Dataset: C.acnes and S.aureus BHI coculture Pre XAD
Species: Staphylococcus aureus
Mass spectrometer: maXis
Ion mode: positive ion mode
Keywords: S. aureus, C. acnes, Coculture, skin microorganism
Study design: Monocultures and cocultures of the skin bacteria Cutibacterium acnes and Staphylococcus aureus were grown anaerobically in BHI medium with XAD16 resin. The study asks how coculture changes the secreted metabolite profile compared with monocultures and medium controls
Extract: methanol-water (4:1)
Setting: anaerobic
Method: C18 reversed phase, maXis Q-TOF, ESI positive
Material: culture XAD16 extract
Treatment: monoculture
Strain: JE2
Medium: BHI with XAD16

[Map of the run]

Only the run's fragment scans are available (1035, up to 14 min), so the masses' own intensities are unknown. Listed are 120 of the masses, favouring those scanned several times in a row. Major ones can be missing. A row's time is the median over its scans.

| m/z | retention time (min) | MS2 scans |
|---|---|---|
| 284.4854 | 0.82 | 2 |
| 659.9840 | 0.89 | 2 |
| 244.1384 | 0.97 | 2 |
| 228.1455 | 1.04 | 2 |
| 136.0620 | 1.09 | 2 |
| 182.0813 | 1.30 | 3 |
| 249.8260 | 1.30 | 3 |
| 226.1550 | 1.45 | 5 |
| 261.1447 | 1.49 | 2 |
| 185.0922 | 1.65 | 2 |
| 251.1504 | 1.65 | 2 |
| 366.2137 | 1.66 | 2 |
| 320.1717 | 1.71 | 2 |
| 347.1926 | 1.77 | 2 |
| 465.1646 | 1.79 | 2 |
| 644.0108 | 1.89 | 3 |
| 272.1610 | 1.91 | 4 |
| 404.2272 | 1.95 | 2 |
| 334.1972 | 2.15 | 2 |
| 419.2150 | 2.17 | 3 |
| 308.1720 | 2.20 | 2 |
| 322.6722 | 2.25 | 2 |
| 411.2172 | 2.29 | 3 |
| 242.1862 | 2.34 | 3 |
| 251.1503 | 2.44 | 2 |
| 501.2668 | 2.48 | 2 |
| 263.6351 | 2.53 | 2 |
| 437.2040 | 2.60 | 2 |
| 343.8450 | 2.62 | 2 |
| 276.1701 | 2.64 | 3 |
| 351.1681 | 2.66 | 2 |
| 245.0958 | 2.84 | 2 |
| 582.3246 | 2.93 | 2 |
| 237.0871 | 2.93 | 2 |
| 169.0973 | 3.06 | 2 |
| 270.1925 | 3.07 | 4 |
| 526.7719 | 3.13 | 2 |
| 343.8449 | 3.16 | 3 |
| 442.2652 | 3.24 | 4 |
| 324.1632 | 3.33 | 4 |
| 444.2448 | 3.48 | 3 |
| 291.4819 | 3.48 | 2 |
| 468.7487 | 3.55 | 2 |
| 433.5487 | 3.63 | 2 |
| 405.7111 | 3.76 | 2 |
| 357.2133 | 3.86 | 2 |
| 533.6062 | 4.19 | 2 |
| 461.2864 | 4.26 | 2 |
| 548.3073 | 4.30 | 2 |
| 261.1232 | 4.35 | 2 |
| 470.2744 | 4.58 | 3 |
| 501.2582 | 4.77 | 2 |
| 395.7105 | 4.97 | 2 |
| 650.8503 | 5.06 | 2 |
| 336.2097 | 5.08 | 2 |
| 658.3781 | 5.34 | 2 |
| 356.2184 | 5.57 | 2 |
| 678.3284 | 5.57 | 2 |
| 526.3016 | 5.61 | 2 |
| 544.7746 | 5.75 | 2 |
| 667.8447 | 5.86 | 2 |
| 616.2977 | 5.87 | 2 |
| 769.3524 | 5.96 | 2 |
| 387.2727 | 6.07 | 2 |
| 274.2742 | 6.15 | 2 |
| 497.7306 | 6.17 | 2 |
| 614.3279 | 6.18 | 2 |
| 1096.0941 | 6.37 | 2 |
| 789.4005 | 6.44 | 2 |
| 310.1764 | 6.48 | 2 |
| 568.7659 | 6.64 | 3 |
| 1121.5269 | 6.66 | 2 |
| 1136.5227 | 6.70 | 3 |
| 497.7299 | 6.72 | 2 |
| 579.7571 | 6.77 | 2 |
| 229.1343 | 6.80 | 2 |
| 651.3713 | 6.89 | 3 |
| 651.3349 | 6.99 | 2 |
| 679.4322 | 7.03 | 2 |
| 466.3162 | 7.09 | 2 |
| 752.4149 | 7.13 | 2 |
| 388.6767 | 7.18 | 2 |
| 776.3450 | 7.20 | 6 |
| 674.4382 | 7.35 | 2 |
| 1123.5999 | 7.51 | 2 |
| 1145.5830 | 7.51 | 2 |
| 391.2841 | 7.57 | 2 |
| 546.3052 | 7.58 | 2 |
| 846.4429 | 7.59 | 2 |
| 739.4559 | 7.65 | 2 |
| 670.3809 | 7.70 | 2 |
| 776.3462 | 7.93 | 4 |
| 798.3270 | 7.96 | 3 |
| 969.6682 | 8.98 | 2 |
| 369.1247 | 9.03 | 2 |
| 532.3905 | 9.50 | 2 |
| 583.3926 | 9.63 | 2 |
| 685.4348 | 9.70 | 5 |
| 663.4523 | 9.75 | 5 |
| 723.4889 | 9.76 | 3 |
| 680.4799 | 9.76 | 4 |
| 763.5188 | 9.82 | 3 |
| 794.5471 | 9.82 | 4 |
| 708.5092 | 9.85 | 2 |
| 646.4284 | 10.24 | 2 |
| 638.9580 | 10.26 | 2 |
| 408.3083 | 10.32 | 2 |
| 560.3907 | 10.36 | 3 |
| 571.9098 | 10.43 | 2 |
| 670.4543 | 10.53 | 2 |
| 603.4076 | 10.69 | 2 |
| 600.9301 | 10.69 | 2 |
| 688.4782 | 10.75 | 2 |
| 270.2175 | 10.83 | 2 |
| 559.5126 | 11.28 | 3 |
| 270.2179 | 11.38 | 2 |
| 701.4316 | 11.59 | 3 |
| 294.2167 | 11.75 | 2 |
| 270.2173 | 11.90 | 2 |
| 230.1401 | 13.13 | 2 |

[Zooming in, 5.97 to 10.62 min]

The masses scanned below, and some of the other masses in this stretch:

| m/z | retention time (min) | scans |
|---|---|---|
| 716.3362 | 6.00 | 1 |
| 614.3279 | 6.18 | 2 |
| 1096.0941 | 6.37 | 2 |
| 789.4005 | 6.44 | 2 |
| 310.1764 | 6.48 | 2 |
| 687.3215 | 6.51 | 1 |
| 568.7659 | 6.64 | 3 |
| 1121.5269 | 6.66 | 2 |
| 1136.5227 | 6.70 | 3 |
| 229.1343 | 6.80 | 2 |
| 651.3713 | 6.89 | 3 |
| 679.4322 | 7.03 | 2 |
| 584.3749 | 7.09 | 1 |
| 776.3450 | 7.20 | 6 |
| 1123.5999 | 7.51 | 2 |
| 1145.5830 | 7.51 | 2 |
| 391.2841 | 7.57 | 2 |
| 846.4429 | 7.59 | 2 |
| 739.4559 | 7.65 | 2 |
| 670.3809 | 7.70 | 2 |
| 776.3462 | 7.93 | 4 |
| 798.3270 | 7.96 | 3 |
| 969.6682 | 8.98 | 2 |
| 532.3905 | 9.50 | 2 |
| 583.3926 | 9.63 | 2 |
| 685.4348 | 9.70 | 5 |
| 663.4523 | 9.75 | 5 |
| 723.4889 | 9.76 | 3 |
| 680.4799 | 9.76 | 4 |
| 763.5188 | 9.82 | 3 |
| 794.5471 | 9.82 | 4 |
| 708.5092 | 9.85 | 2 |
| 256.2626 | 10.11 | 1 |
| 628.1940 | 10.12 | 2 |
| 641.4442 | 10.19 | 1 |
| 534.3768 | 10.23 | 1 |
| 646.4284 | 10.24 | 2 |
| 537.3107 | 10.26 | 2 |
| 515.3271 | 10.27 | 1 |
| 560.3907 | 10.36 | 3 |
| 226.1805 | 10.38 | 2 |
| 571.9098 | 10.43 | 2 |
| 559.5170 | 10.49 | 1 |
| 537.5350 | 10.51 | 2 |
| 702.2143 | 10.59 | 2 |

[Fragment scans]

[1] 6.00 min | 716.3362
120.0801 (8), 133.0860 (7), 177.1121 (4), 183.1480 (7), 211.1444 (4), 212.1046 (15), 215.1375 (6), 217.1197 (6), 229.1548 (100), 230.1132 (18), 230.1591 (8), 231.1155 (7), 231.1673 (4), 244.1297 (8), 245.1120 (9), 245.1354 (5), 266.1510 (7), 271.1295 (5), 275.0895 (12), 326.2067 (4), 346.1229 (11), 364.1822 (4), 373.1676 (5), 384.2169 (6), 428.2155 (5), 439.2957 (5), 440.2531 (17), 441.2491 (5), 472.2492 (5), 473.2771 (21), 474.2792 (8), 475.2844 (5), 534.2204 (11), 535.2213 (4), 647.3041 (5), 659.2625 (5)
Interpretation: Level 4: C38H43F2N7O5 | [M+H]+.
Fragment ions:
647.3041 C36H41F2N4O5+ loss of C2H3N3
231.1673 C12H21F2N2+
230.1132 C9H16N3O4+
229.1548 C11H21N2O3+
211.1444 C11H19N2O2+

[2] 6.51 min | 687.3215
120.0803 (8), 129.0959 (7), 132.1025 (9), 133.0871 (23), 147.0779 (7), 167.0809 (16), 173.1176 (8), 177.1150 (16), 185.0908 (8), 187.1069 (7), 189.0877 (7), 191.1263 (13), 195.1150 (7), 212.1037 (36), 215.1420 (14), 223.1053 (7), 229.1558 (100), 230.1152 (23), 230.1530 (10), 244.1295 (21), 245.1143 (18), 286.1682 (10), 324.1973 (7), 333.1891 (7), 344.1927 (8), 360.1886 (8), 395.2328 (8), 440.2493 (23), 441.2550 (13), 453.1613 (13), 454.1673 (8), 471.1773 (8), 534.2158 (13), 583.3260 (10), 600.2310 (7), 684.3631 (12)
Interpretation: C36H41F2N8O4+ fits the precursor's mass; [M+H]+ of C36H40F2N8O4. Structure not assigned.
Fragment ions:
534.2158 C31H28N5O4+
244.1295 C10H18N3O4+
229.1558 C11H21N2O3+
195.1150 C7H16FN2O3+
189.0877 C7H13N2O4+
173.1176 C9H17O3+
132.1025 C6H14NO2+
120.0803 C8H10N+

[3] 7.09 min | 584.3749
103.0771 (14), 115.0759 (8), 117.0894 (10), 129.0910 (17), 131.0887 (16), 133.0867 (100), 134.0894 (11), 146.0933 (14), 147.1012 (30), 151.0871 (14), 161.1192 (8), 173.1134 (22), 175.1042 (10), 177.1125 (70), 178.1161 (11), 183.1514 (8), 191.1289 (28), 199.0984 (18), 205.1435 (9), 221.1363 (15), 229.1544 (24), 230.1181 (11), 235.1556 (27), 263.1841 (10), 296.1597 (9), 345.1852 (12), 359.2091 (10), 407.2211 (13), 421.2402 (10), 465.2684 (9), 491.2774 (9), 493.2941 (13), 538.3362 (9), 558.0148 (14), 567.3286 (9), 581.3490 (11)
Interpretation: Small ions: 151.0871 C8H11N2O+, 133.0867 C6H13O3+, 115.0759 C6H11O2+. No formula scored well. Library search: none.

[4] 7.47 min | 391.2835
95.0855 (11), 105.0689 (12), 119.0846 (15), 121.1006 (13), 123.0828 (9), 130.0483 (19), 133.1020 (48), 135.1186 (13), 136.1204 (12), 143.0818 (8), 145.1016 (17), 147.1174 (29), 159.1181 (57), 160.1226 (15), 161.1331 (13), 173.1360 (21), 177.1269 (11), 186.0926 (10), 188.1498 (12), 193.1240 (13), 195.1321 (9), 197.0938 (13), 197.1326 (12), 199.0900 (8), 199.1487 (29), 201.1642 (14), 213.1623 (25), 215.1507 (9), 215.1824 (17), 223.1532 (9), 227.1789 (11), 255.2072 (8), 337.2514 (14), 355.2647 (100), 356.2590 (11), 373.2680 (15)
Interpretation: The ion is C24H39O4+. (p = 1.00). Class: Steroids and steroid derivatives.
Fragment ions:
355.2647 C24H35O2+ loss of 2 H2O
227.1789 C17H23+
201.1642 C15H21+
199.1487 C15H19+
197.1326 C15H17+
177.1269 C12H17O+
161.1331 C12H17+
159.1181 C12H15+
147.1174 C11H15+
145.1016 C11H13+
133.1020 C10H13+
121.1006 C9H13+
95.0855 C7H11+

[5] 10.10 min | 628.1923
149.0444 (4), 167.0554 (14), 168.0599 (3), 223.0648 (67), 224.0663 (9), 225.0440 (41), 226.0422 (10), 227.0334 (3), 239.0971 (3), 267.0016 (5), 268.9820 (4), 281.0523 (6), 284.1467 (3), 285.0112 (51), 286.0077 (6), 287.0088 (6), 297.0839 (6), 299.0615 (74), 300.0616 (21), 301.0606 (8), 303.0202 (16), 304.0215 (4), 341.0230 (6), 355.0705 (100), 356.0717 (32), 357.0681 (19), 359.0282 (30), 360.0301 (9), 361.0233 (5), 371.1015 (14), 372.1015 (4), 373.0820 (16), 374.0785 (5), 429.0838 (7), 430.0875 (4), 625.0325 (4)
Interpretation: Reads as siloxane background ion. (p = 0.95)

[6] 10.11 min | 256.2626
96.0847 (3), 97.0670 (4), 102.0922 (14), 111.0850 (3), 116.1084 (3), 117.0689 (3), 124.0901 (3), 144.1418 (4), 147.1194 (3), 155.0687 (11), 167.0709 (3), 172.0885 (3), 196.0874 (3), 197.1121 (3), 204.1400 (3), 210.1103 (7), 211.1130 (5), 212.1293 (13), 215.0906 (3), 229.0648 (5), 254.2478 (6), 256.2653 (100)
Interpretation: Ion formula probably C16H34NO+. A better scan would help confirm this.

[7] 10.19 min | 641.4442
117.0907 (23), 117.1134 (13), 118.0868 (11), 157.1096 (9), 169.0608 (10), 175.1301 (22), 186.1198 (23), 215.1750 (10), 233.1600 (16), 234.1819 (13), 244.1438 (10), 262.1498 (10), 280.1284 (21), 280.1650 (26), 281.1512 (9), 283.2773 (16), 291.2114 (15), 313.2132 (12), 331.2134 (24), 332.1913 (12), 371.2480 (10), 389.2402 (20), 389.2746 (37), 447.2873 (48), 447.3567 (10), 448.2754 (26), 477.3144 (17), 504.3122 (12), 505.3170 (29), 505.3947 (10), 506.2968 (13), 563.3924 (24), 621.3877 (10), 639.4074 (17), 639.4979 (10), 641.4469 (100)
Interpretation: Small ions: 169.0608 C7H9N2O3+, 118.0868 C5H12NO2+, 117.1134 C4H13N4+. No formula scored well. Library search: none.

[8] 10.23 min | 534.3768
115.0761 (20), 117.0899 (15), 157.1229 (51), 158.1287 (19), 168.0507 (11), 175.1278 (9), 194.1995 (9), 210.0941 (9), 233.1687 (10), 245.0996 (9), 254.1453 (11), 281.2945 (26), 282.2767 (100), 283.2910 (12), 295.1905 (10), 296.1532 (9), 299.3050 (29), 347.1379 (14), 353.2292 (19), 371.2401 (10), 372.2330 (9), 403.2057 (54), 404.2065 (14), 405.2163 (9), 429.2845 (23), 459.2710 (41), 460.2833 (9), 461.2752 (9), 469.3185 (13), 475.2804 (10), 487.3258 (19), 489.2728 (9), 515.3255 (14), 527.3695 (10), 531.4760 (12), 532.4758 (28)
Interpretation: Small ions: 157.1229 C9H17O2+, 115.0761 C6H11O2+. No formula scored well. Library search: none.

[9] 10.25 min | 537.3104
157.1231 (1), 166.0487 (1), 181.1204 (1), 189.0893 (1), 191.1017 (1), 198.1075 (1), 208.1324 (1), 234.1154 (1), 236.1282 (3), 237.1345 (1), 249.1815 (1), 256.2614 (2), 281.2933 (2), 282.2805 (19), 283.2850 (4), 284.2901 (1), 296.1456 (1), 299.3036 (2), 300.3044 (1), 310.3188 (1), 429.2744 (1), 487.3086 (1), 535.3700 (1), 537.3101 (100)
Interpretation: Ion formula probably C31H47NaO4P+. Another ion of the same compound would help confirm this.

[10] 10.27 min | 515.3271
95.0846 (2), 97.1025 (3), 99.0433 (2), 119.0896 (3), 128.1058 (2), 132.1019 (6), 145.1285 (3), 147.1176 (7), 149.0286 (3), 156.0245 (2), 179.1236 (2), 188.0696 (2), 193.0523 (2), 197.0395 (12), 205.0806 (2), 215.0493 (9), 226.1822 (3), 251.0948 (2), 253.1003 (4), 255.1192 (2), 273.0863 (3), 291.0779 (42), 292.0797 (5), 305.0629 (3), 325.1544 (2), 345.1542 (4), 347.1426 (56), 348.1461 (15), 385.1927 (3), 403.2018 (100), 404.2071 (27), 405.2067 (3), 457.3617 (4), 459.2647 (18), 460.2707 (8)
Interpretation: Neutral losses: C4H8 to 459.2647. Small ions: 147.1176 C11H15+. Candidate ion formulas, none certain: C33H43N2O3+, score 0.20. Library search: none.

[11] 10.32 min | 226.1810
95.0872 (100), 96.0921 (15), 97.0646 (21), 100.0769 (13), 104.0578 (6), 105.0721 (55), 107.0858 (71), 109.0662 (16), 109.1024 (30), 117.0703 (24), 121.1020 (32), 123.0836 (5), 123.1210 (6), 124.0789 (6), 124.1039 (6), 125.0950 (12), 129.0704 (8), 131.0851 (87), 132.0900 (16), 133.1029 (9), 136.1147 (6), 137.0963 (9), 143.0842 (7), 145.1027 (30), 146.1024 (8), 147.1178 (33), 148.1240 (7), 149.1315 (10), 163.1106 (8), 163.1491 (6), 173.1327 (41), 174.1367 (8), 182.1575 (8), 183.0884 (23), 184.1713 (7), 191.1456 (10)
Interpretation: The ion is C13H24NO2+. A better scan would help confirm this. (p = 0.96).
Fragment ions:
173.1327 C13H17+ loss of 2 H2O + NH3
163.1491 C12H19+ loss of CH5NO2
147.1178 C11H15+
137.0963 C9H13O+ loss of C4H11NO
131.0851 C10H11+
121.1020 C9H13+
117.0703 C9H9+
109.1024 C8H13+
107.0858 C8H11+
97.0646 C6H9O+

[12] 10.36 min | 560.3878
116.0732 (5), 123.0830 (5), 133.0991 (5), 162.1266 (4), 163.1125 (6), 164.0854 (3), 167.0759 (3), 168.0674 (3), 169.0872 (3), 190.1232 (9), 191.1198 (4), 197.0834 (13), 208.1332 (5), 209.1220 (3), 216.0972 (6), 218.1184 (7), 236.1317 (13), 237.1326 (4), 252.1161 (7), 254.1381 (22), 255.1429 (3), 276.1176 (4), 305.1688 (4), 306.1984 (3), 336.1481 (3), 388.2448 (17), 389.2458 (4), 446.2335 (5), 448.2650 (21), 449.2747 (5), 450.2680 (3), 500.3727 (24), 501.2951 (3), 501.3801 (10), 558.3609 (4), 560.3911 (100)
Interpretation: C31H55NNaO6+; most likely C31H55NO6 as [M+Na]+. No structure assigned. (p = 0.79).
Fragment ions:
560.3911 C31H55NNaO6+ precursor
500.3727 C29H51NNaO4+ loss of C2H4O2
449.2747 C23H40NNaO6+•
388.2448 C21H35NNaO4+
306.1984 C22H26O+•
252.1161 C17H16O2+•
218.1184 C13H16NO2+
208.1332 C12H18NO2+
197.0834 C13H11NO+•
190.1232 C12H16NO+
169.0872 C9H13O3+
163.1125 C11H15O+
162.1266 C9H17NNa+

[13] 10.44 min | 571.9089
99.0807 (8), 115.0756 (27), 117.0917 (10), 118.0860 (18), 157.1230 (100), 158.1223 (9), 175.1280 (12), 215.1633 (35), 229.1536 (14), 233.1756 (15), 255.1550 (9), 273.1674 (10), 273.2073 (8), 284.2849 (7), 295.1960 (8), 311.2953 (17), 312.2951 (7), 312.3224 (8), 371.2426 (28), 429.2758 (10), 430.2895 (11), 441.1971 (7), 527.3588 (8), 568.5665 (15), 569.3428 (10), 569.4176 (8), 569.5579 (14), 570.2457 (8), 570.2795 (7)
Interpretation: Small ions: 157.1230 C9H17O2+, 118.0860 C5H12NO2+, 117.0917 C6H13O2+, 115.0756 C6H11O2+, 99.0807 C6H11O+. No formula scored well. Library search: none.

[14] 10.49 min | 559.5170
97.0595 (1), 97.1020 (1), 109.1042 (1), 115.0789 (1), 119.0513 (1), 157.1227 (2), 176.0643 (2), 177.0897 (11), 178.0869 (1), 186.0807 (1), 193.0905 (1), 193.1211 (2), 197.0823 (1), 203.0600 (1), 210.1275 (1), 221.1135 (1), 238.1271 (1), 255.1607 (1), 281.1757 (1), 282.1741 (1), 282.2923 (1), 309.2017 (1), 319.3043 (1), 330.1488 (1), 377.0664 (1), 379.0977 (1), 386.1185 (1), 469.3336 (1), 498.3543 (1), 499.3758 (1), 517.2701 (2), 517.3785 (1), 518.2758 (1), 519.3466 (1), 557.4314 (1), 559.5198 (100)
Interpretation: [M+Na]+ of C34H68N2O2; a weak lead is N-[2-(hexadecanoylamino)ethyl]hexadecanamide, CCCCCCCCCCCCCCCC(=O)NCCNC(=O)CCCCCCCCCCCCCCC or something close to it. (p = 0.62). Class: Fatty Acyls. Another ion of the same compound would help confirm this.
Fragment ions:
559.5198 C34H68N2NaO2+ precursor
193.1211 C10H18NaO2+
177.0897 C9H14NaO2+
157.1227 C9H17O2+
97.1020 C7H13+

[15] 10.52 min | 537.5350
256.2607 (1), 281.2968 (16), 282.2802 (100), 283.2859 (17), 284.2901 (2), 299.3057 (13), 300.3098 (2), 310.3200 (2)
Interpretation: Comes out with scan 14, and together they fit one molecule, C34H68N2O2, as [M+Na]+ there and [M+H]+ here. [M+H]+ of C34H68N2O2; a weak lead is N-[2-(hexadecanoylamino)ethyl]hexadecanamide, CCCCCCCCCCCCCCCC(=O)NCCNC(=O)CCCCCCCCCCCCCCC or something close to it. (p = 0.68). Class: Fatty Acyls.
Fragment ions:
299.3057 C18H39N2O+
282.2802 C18H36NO+
281.2968 C18H37N2+

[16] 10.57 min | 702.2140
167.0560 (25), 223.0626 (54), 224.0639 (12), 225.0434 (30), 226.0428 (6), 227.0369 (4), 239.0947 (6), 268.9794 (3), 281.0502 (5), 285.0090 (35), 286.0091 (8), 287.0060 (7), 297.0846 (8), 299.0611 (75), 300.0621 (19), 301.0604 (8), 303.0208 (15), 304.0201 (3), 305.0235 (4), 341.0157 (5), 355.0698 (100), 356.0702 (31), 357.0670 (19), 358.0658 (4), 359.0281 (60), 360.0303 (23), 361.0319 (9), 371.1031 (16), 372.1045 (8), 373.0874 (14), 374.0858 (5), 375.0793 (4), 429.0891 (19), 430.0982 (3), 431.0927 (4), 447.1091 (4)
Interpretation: Reads as siloxane background ion. (p = 0.95)

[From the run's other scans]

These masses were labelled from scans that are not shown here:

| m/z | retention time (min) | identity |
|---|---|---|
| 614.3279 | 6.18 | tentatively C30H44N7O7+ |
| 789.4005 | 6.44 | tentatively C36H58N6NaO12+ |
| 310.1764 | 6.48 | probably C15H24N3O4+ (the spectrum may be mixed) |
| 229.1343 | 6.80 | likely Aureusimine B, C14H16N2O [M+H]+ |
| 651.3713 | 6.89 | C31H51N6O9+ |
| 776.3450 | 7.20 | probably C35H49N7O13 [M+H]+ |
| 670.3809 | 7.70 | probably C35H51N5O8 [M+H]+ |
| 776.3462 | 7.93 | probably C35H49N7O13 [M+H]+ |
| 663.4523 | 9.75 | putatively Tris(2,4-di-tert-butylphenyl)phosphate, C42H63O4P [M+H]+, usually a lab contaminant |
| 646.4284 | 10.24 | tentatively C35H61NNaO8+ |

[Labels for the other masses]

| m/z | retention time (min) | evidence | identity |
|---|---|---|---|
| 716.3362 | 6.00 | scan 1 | probably C38H43F2N7O5 [M+H]+ |
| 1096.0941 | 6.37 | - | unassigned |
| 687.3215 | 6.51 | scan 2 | probably C36H40F2N8O4 [M+H]+ |
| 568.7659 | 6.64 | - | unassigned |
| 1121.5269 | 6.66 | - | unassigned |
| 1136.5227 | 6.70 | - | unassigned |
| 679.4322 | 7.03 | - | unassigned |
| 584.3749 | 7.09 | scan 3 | unassigned |
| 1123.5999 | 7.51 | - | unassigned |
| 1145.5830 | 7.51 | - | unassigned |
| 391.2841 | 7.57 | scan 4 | C24H39O4+ |
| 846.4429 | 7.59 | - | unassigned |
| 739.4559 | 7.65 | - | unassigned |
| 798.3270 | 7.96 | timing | probably [M+Na]+ of the molecule that gives 776.3462 (C35H49N7O13) |
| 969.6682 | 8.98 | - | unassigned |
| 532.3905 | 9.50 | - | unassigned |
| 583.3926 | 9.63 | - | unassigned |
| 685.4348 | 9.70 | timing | probably [M+Na]+ of the molecule that gives 663.4523 (putatively Tris(2,4-di-tert-butylphenyl)phosphate), usually a lab contaminant |
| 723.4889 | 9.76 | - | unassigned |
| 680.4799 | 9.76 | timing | probably [M+NH4]+ of the molecule that gives 663.4523 (putatively Tris(2,4-di-tert-butylphenyl)phosphate), usually a lab contaminant |
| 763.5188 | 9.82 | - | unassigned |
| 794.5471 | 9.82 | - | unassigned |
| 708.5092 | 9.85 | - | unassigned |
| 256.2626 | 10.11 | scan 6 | tentatively C16H34NO+ |
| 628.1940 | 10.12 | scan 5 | probably a siloxane background ion |
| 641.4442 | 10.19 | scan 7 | unassigned |
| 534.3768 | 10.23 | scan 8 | unassigned |
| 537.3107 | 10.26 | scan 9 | tentatively C31H47NaO4P+ |
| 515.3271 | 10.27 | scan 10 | unassigned |
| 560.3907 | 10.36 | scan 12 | probably C31H55NO6 [M+Na]+ |
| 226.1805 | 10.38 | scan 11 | probably C13H24NO2+ |
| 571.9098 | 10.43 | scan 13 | unassigned |
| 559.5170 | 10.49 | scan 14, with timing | probably [M+Na]+ of the molecule that gives 537.5350 (tentatively N-[2-(hexadecanoylamino)ethyl]hexadecanamide or an isomer), usually a lab contaminant |
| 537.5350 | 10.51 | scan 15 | tentatively N-[2-(hexadecanoylamino)ethyl]hexadecanamide or an isomer, C34H68N2O2 [M+H]+, usually a lab contaminant |
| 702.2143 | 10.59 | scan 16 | probably a siloxane background ion |

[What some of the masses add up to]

- At 7.93 min, 2 masses probably come from one molecule, C35H49N7O13: 776.3462 [M+H]+ and 798.3270 [M+Na]+.
- At 9.75 min, 3 masses probably come from one molecule, putatively Tris(2,4-di-tert-butylphenyl)phosphate (C42H63O4P), usually a lab contaminant: 663.4523 [M+H]+, 685.4348 [M+Na]+ and 680.4799 [M+NH4]+.
- At 10.51 min, 2 masses probably come from one molecule, tentatively N-[2-(hexadecanoylamino)ethyl]hexadecanamide or an isomer (C34H68N2O2), usually a lab contaminant: 537.5350 [M+H]+ and 559.5170 [M+Na]+.